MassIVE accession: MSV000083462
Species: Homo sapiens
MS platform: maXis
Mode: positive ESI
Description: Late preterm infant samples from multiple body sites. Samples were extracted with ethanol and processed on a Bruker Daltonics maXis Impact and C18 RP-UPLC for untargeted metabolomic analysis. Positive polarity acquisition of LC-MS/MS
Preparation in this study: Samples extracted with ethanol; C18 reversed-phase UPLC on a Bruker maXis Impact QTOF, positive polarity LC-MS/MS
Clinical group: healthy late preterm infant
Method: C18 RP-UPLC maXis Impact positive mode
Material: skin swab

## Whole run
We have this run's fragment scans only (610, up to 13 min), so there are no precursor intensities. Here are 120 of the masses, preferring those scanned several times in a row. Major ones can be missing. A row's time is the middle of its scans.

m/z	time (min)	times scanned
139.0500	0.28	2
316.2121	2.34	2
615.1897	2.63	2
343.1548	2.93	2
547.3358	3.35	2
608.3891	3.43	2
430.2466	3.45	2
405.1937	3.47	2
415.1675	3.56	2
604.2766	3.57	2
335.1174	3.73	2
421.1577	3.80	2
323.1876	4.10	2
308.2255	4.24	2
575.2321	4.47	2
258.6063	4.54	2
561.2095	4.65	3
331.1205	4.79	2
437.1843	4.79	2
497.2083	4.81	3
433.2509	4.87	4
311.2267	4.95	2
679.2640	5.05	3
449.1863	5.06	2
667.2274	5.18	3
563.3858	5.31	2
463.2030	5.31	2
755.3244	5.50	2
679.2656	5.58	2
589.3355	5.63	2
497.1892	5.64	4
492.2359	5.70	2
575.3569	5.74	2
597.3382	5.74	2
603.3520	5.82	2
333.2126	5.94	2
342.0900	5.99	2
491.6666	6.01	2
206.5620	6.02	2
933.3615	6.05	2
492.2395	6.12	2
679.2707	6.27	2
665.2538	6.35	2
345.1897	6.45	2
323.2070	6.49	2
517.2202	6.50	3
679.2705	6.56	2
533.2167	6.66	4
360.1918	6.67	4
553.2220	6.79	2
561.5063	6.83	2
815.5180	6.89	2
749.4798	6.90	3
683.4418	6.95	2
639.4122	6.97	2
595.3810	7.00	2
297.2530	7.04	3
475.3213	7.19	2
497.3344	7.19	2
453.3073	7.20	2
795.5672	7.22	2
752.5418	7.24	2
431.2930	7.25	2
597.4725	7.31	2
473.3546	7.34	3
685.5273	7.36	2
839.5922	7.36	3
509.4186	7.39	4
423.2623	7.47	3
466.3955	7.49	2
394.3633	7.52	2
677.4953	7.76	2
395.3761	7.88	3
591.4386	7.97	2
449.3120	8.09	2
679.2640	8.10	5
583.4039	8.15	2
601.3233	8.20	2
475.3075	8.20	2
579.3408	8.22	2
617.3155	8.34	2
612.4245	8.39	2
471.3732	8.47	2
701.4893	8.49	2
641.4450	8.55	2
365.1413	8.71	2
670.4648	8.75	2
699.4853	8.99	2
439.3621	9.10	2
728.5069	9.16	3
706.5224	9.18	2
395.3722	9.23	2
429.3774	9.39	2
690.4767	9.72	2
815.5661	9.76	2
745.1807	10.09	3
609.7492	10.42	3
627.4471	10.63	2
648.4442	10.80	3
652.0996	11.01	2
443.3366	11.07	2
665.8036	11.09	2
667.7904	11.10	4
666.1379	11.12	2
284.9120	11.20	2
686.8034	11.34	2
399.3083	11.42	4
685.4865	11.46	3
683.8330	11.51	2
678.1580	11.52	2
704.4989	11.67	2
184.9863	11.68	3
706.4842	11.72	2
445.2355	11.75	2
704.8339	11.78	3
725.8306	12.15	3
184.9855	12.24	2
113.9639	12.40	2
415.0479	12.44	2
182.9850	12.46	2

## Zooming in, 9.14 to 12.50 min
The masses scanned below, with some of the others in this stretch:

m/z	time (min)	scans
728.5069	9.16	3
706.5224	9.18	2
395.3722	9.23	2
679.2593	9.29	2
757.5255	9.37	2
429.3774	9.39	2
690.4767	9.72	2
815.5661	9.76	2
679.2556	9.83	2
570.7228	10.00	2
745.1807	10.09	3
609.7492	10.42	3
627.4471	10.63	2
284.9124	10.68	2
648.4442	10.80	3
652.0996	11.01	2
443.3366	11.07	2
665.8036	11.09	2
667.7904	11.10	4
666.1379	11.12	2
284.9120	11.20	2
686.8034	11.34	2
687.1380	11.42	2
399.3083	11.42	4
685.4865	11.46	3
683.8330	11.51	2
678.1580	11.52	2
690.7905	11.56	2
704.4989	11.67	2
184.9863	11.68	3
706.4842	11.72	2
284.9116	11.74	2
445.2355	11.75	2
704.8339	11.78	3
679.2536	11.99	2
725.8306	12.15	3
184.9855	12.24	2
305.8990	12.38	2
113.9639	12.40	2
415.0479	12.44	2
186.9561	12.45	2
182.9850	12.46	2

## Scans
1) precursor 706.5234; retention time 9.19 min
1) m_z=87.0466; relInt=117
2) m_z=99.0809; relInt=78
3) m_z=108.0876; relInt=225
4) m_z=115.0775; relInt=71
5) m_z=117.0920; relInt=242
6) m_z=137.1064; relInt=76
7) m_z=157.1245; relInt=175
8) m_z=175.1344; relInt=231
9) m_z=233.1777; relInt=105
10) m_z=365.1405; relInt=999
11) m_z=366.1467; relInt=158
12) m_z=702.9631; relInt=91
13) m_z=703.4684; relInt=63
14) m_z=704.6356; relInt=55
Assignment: Low-mass fragments fit 157.1245 C9H17O2+, 115.0775 C6H11O2+. No formula scored well. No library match.

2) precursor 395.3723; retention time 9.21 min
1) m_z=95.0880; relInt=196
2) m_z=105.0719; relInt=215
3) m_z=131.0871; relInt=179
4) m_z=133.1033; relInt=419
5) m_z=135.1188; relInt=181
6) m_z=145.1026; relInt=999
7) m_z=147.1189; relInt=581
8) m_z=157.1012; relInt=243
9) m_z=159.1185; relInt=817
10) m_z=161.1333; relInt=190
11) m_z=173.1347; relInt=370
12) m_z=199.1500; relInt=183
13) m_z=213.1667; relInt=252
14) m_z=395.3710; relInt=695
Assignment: Tentative composition C29H47+. This scan alone may not settle the call.
Assigned peaks:
105.0719 = C8H9+
131.0871 = C10H11+
133.1033 = C10H13+
135.1188 = C10H15+
145.1026 = C11H13+
147.1189 = C11H15+
157.1012 = C12H13+
159.1185 = C12H15+
161.1333 = C12H17+
173.1347 = C13H17+
199.1500 = C15H19+ loss of C14H28
213.1667 = C16H21+ loss of C13H26
395.3710 = C29H47+ (precursor)
Structure candidates, most likely first:
0.13 Ikshusterol, CCC(CCC(C)C1CCC2C3C(O)C=C4CC(O)CCC4(C)C3CCC12C)C(C)C as [M+H-2H2O]+
0.03 Stigmast-4-ene-3,6-diol, CCC(CCC(C)C1CCC2C3CC(O)C4=CC(O)CCC4(C)C3CCC12C)C(C)C as [M+H-2H2O]+
0.03 CCC(CCC(C)C1CCC2C3C=CC4=CC=CCC4(C)C3CCC12C)C(C)C as [M+H]+
0.81 not listed

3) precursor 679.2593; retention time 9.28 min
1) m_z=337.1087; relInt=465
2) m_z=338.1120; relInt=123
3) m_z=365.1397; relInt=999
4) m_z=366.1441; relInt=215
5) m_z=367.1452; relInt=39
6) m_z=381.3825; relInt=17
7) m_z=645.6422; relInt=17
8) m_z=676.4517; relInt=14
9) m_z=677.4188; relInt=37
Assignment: Candidate ion formulas, none certain: C33H43O15+, score 0.42; C31H44NaO15+, score 0.08. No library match.

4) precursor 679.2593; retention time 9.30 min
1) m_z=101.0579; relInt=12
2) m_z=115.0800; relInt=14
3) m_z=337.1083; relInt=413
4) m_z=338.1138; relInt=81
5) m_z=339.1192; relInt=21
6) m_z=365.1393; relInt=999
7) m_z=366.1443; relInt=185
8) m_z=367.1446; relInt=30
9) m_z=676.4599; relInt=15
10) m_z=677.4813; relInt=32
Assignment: Candidate ion formulas, none certain: C33H43O15+, score 0.45. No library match.

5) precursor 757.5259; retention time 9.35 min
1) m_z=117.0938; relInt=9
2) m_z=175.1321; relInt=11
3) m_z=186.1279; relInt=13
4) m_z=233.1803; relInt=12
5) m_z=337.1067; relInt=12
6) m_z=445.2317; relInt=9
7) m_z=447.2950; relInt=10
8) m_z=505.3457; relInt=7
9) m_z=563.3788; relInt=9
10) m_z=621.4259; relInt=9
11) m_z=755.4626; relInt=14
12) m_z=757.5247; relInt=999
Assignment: Tentative composition C42H75N2NaO6P+. This ion alone may not settle the call.
Assigned peaks:
175.1321 = C9H19O3+
186.1279 = C13H16N+
757.5247 = C42H75N2NaO6P+ (precursor)

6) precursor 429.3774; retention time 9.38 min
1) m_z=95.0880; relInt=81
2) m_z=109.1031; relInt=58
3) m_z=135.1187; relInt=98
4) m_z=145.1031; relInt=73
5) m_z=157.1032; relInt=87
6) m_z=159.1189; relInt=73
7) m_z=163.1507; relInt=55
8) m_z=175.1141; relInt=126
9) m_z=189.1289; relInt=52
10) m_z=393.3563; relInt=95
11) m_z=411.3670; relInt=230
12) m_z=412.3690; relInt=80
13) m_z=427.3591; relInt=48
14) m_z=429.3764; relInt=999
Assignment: [M+H]+ of C29H48O2; a weak lead is CCC(CCC(C)C1CCC2C3C(=O)C=C4CC(O)CCC4(C)C3CCC12C)C(C)C or something close to it. Likely class: Steroids and steroid derivatives.
Assigned peaks:
109.1031 = C8H13+
135.1187 = C10H15+
145.1031 = C11H13+
157.1032 = C12H13+
159.1189 = C12H15+
175.1141 = C12H15O+
189.1289 = C13H17O+
393.3563 = C29H45+ loss of 2 H2O
411.3670 = C29H47O+ loss of H2O
429.3764 = C29H49O2+ (precursor)
Structure candidates for C29H48O2 [M+H]+, most likely first:
0.35 CCC(CCC(C)C1CCC2C3C(=O)C=C4CC(O)CCC4(C)C3CCC12C)C(C)C
0.07 CCC(CCC(C)C1CCC2C3C(C=O)=C4CC(O)CCC4(C)C3CCC12C)C(C)C
0.05 Stigmastane-3,6-dione, CCC(CCC(C)C1CCC2C3CC(=O)C4CC(=O)CCC4(C)C3CCC12C)C(C)C
0.53 not listed

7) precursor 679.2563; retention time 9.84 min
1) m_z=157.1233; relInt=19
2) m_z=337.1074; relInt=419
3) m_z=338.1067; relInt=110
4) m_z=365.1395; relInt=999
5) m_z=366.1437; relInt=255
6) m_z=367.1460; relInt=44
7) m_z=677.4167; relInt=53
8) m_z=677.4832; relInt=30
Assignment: Candidate ion formulas, none certain: C33H43O15+, score 0.24; C40H39O10+, score 0.09. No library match.

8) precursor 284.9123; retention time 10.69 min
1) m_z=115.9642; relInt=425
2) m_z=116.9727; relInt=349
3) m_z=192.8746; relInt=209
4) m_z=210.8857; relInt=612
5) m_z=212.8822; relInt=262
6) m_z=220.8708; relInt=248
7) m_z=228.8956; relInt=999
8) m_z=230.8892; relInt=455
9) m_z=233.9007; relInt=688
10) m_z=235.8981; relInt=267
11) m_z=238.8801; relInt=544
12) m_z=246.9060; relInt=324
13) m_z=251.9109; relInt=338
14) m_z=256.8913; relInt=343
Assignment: Reads as inorganic or metal-containing ion.

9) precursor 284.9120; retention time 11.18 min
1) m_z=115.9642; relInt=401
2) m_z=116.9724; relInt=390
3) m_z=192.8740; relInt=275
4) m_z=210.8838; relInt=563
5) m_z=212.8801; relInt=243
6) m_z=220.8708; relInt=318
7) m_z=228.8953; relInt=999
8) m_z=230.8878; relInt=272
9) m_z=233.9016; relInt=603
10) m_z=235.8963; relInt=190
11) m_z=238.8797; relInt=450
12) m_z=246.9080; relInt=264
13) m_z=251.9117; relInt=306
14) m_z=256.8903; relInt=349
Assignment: Reads as inorganic or metal-containing ion.

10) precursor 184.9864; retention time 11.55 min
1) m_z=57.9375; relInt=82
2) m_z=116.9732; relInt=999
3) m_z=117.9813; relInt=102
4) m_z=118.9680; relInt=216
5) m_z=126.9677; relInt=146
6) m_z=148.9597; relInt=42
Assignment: Reads as inorganic or metal-containing ion.

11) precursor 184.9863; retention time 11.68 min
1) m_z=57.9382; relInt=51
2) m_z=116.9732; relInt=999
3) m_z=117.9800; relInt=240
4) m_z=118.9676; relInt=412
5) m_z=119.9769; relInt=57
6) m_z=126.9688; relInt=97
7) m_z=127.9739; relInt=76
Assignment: Reads as inorganic or metal-containing ion.

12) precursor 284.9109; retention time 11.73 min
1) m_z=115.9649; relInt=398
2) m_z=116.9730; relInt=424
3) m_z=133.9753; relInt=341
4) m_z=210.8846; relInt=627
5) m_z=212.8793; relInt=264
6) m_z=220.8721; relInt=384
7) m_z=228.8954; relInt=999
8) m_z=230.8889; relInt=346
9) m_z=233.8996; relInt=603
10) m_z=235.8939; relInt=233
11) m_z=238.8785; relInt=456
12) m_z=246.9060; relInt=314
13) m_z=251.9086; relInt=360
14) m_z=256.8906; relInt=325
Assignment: Reads as inorganic or metal-containing ion.

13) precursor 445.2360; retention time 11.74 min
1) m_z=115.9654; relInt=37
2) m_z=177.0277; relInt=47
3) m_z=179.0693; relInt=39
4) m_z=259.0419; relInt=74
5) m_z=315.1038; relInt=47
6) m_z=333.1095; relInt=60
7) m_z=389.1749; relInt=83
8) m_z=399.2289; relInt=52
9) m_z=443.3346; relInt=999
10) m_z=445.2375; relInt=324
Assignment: Tentative composition C20H39NaO7P+. Some main peaks are unassigned, so the spectrum may be mixed.

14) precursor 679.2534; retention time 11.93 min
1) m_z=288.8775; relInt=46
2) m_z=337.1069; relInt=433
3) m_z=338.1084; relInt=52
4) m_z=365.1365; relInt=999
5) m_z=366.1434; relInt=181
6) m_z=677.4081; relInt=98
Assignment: Candidate ion formulas, none certain: C40H39O10+, score 0.12. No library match.

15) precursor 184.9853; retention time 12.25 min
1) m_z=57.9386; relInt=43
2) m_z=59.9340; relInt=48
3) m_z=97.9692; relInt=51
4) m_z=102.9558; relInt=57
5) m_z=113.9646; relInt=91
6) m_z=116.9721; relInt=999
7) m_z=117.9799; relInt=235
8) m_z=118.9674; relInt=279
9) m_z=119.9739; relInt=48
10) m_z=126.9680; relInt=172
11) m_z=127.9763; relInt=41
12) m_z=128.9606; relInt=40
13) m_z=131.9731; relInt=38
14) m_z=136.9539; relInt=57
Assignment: Reads as inorganic or metal-containing ion.

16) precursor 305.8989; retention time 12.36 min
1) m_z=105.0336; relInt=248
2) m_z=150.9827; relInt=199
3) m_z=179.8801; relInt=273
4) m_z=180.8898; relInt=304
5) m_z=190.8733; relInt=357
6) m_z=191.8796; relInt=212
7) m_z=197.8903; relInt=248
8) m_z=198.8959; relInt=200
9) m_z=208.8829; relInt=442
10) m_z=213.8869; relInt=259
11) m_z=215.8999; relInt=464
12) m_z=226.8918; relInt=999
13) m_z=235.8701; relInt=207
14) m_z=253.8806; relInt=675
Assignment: Reads as inorganic or metal-containing ion.

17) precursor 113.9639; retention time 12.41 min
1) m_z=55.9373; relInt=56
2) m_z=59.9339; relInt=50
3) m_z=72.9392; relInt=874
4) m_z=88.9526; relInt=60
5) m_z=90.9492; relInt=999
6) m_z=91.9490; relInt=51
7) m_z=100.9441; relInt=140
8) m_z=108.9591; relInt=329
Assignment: Reads as inorganic or metal-containing ion.

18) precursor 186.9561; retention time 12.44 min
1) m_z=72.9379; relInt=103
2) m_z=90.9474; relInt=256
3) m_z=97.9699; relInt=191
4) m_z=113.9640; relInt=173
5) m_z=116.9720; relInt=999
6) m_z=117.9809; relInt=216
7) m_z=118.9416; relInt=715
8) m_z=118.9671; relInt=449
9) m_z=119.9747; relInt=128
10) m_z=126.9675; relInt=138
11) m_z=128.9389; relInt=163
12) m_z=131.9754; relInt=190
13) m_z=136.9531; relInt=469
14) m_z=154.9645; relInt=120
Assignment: Reads as inorganic or metal-containing ion.

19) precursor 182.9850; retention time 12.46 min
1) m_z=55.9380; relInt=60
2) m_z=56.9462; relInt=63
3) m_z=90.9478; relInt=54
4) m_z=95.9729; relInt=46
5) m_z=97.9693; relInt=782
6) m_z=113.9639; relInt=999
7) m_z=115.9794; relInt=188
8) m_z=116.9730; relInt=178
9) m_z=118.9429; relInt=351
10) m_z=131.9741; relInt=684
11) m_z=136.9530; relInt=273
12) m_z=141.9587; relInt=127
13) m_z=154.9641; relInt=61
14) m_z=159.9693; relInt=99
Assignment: Reads as inorganic or metal-containing ion.

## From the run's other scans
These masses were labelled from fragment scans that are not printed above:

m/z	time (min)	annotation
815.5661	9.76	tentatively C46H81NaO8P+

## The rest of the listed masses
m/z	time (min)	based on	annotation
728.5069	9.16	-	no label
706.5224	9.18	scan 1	no label
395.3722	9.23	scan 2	tentatively C29H47+
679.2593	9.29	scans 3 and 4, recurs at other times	no label (perhaps background, or a peak's tail)
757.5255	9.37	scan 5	tentatively C42H75N2NaO6P+
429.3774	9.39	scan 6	tentatively CCC(CCC(C)C1CCC2C3C(=O)C=C4CC(O)CCC4(C)C3CCC12C)C(C)C or an isomer, C29H48O2 [M+H]+
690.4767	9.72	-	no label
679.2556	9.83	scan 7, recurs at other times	no label (perhaps background, or a peak's tail)
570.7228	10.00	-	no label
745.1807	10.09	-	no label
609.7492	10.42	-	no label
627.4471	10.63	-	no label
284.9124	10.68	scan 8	probably an inorganic or metal-containing ion
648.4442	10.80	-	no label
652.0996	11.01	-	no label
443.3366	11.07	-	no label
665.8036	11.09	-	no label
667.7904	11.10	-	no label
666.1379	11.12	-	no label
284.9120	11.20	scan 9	probably an inorganic or metal-containing ion
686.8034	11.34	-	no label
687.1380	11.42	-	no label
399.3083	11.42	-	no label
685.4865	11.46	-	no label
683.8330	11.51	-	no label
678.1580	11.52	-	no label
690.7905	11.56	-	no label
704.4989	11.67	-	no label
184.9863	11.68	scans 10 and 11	probably an inorganic or metal-containing ion
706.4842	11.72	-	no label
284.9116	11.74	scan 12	probably an inorganic or metal-containing ion
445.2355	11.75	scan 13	tentatively C20H39NaO7P+ (the spectrum may be mixed)
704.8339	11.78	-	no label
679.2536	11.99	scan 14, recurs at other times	no label (perhaps background, or a peak's tail)
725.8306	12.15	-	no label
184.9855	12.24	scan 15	probably an inorganic or metal-containing ion
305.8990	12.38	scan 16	probably an inorganic or metal-containing ion
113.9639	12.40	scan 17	probably an inorganic or metal-containing ion
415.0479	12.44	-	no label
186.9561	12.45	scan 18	probably an inorganic or metal-containing ion
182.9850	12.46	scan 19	probably an inorganic or metal-containing ion